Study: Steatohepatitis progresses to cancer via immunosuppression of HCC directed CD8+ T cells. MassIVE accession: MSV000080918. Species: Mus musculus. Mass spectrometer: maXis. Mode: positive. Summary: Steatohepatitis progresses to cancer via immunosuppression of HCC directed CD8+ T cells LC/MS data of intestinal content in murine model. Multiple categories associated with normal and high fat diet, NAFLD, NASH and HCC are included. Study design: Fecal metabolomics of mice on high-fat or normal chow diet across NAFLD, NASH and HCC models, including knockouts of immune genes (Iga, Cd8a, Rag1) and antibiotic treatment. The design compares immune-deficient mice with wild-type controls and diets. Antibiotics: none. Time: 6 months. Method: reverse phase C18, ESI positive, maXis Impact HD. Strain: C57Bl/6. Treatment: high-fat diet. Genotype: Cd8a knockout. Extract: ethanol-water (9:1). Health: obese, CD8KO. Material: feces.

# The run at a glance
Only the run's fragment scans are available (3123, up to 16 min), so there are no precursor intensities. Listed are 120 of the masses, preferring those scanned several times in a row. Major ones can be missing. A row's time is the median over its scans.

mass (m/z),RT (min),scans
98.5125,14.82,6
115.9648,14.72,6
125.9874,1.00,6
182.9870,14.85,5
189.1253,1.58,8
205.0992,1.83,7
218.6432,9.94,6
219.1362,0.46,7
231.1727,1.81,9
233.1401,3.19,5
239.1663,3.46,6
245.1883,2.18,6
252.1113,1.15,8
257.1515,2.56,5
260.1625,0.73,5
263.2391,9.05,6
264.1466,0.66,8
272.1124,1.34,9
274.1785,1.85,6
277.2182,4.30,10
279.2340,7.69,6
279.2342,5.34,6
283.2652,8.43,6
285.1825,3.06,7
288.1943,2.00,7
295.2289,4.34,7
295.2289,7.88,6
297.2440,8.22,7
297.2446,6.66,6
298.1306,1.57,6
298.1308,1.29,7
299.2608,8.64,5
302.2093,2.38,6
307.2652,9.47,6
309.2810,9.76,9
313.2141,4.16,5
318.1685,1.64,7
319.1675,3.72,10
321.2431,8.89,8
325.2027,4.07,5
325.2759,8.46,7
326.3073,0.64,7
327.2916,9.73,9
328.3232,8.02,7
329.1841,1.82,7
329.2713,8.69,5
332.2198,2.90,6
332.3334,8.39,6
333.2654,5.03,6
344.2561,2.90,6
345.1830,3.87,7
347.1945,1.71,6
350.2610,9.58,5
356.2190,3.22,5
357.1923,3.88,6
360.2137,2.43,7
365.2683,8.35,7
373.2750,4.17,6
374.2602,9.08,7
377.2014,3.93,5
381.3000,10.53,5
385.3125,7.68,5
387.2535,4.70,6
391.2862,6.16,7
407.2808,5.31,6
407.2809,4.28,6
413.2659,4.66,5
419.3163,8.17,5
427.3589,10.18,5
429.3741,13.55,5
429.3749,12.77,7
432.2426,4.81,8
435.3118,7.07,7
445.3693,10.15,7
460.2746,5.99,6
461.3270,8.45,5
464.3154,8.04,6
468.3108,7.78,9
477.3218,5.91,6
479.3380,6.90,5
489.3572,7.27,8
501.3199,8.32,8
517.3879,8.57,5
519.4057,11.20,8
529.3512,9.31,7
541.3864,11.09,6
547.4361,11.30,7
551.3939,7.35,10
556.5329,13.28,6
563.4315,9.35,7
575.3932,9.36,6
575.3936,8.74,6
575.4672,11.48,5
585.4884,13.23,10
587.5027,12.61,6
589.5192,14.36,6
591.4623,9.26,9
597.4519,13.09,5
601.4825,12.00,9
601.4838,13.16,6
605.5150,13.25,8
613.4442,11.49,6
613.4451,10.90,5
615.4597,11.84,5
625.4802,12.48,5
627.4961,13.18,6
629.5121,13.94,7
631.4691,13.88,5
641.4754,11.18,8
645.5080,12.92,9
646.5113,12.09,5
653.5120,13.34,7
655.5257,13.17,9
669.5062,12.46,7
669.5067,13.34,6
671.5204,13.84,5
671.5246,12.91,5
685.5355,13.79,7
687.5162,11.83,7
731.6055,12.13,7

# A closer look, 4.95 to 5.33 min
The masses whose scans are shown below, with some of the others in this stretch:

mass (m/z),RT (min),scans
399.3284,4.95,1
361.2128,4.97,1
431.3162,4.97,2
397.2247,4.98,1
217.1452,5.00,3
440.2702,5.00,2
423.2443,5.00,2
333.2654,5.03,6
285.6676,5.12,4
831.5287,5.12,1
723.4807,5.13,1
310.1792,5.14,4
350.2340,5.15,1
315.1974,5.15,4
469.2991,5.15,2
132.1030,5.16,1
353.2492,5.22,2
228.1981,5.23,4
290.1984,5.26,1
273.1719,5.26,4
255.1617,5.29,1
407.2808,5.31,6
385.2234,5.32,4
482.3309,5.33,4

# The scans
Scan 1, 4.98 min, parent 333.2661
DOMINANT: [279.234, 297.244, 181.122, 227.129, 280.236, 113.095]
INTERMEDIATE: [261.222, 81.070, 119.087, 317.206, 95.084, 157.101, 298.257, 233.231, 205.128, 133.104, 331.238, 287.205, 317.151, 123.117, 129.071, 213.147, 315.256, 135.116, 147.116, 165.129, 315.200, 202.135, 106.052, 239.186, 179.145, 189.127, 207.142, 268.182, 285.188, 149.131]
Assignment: Tentative composition C18H37O5+. A better scan would help confirm this.

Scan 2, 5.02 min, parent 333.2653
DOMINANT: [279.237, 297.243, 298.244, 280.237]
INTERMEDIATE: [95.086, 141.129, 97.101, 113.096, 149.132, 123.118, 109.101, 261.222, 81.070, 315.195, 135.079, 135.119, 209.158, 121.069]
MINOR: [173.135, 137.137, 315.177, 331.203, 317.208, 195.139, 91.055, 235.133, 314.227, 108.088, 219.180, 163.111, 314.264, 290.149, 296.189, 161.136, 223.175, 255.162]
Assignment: Likely formula C18H36O5 ([M+H]+, ion C18H37O5+).

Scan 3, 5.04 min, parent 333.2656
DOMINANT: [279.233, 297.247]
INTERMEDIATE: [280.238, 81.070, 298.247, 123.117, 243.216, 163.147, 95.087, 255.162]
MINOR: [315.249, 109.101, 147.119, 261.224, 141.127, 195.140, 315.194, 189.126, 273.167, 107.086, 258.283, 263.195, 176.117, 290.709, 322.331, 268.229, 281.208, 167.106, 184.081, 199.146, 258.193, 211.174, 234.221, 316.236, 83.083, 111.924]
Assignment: Likely formula C18H36O5 ([M+H]+, ion C18H37O5+).
Peaks:
  297.247: C18H33O3+ loss of 2 H2O
  279.233: C18H31O2+ loss of 3 H2O
  261.224: C18H29O+
  167.106: C10H15O2+
  147.119: C11H15+
  141.127: C9H17O+
  123.117: C9H15+
  109.101: C8H13+
  107.086: C8H11+
  95.087: C7H11+
  81.070: C6H9+

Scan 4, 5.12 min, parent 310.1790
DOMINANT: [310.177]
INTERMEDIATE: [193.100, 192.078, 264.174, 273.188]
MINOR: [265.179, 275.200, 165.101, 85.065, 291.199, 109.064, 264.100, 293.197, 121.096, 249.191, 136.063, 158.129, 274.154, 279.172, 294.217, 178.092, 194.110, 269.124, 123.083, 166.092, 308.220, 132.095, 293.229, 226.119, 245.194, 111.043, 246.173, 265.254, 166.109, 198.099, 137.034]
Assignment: Tentative composition C15H24N3O4+. A better scan would help confirm this.

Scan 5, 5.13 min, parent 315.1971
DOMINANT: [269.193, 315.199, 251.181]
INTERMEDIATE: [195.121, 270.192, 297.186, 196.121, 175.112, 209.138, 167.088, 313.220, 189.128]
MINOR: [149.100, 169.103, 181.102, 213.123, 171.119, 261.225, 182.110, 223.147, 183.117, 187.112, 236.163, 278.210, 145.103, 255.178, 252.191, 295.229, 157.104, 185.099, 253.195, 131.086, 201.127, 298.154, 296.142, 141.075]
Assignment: Likely formula C20H26O3 ([M+H]+, ion C20H27O3+). Likely class: Prenol lipids.
Peaks:
  315.199: C20H27O3+ precursor
  297.186: C20H25O2+ loss of H2O
  269.193: C19H25O+ loss of CH2O2
  255.178: C18H23O+ loss of C2H4O2
  253.195: C19H25+ loss of CH2O3
  251.181: C19H23+ loss of CH2O2 + H2O
  201.127: C14H17O+
  189.128: C13H17O+
  187.112: C13H15O+
  185.099: C13H13O+
  183.117: C14H15+
  181.102: C14H13+
  175.112: C12H15O+
  171.119: C13H15+
  169.103: C13H13+
  167.088: C13H11+
  145.103: C11H13+
  131.086: C10H11+

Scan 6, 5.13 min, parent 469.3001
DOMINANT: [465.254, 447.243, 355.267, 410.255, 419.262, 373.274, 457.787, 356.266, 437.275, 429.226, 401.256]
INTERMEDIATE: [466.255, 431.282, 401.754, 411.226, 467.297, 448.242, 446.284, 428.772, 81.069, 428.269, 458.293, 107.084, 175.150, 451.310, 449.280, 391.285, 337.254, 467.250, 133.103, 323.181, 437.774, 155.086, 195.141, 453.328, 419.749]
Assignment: Neutral losses: CH4O to 437.275.

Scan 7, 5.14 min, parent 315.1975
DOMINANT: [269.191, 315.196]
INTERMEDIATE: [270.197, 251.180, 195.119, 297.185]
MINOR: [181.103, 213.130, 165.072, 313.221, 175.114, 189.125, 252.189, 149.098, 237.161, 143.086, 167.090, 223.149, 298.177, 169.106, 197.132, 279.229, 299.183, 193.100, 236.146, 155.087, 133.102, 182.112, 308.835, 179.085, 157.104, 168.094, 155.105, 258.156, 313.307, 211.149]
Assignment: Composition C20H27O3+; not identified further.
Peaks:
  315.196: C20H27O3+ precursor
  297.185: C20H25O2+ loss of H2O
  269.191: C19H25O+ loss of CH2O2
  251.180: C19H23+ loss of CH2O2 + H2O
  223.149: C17H19+ loss of C3H8O3
  213.130: C15H17O+
  197.132: C15H17+
  195.119: C15H15+
  181.103: C14H13+
  175.114: C12H15O+
  165.072: C13H9+
  149.098: C10H13O+
  143.086: C11H11+

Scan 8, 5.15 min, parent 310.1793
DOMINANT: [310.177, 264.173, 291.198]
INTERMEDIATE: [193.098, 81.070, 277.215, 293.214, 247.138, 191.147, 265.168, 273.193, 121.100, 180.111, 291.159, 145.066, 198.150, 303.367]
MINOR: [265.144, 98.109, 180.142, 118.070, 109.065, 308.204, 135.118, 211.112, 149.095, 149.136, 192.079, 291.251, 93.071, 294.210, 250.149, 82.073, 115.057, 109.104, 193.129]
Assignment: Tentative composition C15H24N3O4+. A better scan would help confirm this.

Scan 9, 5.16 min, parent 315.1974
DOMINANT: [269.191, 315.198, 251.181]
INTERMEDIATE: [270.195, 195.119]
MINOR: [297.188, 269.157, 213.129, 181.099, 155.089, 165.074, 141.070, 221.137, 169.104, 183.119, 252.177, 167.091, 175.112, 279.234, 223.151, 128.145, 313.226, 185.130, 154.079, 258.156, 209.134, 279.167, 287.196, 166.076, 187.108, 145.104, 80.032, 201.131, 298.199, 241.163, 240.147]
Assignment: Composition C20H27O3+; not identified further.
Peaks:
  315.198: C20H27O3+ precursor
  297.188: C20H25O2+ loss of H2O
  269.191: C19H25O+ loss of CH2O2
  269.157: C18H21O2+ loss of C2H6O
  251.181: C19H23+ loss of CH2O2 + H2O
  213.129: C15H17O+
  195.119: C15H15+
  183.119: C14H15+
  169.104: C13H13+
  141.070: C11H9+

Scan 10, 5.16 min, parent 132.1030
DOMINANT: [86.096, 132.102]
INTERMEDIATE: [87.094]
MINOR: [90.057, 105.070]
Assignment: Likely formula C6H13NO2 ([M+H]+, ion C6H14NO2+).
Peaks:
  132.102: C6H14NO2+ precursor
  86.096: C5H12N+ loss of CH2O2

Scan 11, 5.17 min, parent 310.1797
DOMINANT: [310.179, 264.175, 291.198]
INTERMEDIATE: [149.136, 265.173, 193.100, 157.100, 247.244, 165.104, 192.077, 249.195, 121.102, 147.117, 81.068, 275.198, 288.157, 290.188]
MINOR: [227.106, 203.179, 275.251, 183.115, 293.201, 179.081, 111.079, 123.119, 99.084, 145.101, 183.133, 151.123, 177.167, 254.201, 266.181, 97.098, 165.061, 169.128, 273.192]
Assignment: Tentative composition C15H24N3O4+. A better scan would help confirm this.

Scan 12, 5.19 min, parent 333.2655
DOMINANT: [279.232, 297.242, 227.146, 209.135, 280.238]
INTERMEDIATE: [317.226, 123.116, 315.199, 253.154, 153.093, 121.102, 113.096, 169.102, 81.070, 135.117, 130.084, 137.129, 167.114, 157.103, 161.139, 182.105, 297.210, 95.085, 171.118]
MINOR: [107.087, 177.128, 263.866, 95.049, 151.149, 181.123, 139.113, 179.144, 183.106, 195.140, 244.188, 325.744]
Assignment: Tentative composition C18H37O5+. Likely class: Fatty Acyls.
Peaks:
  297.242: C18H33O3+ loss of 2 H2O
  279.232: C18H31O2+ loss of 3 H2O
  181.123: C11H17O2+
  179.144: C12H19O+
  177.128: C12H17O+
  171.118: C13H15+
  157.103: C12H13+
  153.093: C9H13O2+
  151.149: C11H19+
  139.113: C9H15O+
  135.117: C10H15+
  123.116: C9H15+
  121.102: C9H13+
  113.096: C7H13O+
  107.087: C8H11+
  95.085: C7H11+
  95.049: C6H7O+
  81.070: C6H9+
Candidates for C18H36O5 [M+H]+, with the chance of each:
  9,10,13-trihydroxystearic acid, CCCCCC(O)CCC(O)C(O)CCCCCCCC(=O)O 6%
  Isophloionolic acid, O=C(O)CCCCCCCC(O)C(O)CCCCCCCCO 6%
  9,10,12-trihydroxyoctadecanoic acid, CCCCCCC(O)CC(O)C(O)CCCCCCCC(=O)O 4%
  other 84%

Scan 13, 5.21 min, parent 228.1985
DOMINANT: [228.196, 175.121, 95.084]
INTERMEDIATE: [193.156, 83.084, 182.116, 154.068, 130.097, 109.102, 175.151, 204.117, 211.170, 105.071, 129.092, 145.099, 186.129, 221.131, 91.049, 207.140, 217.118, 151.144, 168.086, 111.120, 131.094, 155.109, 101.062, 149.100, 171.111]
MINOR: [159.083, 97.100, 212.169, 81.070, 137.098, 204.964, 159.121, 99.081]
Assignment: Composition C13H26NO2+; not identified further. A better scan would help confirm this.

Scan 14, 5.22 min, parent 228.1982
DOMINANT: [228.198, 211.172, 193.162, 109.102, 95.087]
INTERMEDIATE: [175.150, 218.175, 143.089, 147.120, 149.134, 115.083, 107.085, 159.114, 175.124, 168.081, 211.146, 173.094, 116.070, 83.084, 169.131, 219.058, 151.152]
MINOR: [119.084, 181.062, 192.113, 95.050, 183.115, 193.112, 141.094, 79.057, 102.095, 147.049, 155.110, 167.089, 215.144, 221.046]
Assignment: Tentative composition C13H26NO2+.

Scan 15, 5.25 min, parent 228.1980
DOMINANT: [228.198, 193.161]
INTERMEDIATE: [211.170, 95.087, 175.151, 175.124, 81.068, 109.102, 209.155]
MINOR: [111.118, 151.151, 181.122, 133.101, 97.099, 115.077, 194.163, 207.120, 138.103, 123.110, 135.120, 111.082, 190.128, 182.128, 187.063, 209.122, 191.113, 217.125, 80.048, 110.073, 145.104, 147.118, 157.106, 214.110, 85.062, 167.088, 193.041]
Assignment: Composition C13H26NO2+; not identified further.

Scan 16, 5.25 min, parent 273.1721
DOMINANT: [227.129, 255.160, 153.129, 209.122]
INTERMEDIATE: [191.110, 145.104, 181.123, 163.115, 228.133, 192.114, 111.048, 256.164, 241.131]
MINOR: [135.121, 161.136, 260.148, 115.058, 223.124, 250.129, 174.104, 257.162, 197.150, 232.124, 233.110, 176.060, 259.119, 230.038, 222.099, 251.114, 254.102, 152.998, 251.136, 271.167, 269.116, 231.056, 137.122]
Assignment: Tentative composition C14H25O5+. Another ion of the same compound would help confirm this.
Peaks:
  255.160: C14H23O4+ loss of H2O
  227.129: C12H19O4+ loss of C2H6O
  181.123: C11H17O2+ loss of C3H8O3
  153.129: C10H17O+

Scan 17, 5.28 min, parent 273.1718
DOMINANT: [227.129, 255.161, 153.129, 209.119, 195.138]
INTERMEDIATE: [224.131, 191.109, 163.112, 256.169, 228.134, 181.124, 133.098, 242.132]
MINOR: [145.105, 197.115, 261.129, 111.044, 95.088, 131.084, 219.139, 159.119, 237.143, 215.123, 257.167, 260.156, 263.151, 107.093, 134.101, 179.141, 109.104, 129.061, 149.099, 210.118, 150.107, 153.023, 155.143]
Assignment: Likely formula C14H24O5 ([M+H]+, ion C14H25O5+).
Peaks:
  255.161: C14H23O4+ loss of H2O
  227.129: C12H19O4+ loss of C2H6O
  219.139: C14H19O2+ loss of 3 H2O
  209.119: C12H17O3+
  195.138: C12H19O2+ loss of C2H6O3
  191.109: C12H15O2+
  181.124: C11H17O2+ loss of C3H8O3
  163.112: C11H15O+
  159.119: C12H15+
  155.143: C10H19O+
  153.129: C10H17O+
  111.044: C6H7O2+

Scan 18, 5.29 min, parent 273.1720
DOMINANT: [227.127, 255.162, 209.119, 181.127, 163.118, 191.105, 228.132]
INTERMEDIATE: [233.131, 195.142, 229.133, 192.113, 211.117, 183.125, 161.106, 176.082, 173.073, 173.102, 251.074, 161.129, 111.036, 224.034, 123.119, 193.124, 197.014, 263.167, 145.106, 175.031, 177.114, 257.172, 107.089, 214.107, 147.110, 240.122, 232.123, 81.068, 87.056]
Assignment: Tentative composition C14H25O5+. Another ion of the same compound would help confirm this. Some main peaks are unassigned, so the spectrum may be mixed.

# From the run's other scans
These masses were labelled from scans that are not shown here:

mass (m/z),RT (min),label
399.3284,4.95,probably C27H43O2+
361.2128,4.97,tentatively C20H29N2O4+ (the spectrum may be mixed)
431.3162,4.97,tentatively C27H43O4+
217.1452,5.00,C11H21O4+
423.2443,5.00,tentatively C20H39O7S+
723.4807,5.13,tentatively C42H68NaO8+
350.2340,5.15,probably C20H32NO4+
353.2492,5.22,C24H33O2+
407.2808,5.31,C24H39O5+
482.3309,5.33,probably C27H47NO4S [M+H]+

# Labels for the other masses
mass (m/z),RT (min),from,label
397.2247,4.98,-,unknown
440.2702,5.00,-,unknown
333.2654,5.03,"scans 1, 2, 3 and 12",probably C18H36O5 [M+H]+
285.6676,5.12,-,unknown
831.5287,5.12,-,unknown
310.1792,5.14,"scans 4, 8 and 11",tentatively C15H24N3O4+
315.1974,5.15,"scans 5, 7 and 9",probably C20H26O3 [M+H]+
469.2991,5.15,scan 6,unknown
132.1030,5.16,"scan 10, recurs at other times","probably C6H13NO2 [M+H]+ (perhaps background, or a peak's tail)"
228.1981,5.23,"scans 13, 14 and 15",probably C13H26NO2+
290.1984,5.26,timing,probably [M+NH4]+ of the molecule that gives 273.1719 (C14H24O5)
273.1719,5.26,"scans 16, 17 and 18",probably C14H24O5 [M+H]+
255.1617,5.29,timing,probably [M+H-H2O]+ of the molecule that gives 273.1719 (C14H24O5)
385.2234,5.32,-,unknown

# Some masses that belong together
- At 5.26 min, 3 masses probably come from one molecule, C14H24O5: 273.1719 [M+H]+, 290.1984 [M+NH4]+ and 255.1617 [M+H-H2O]+.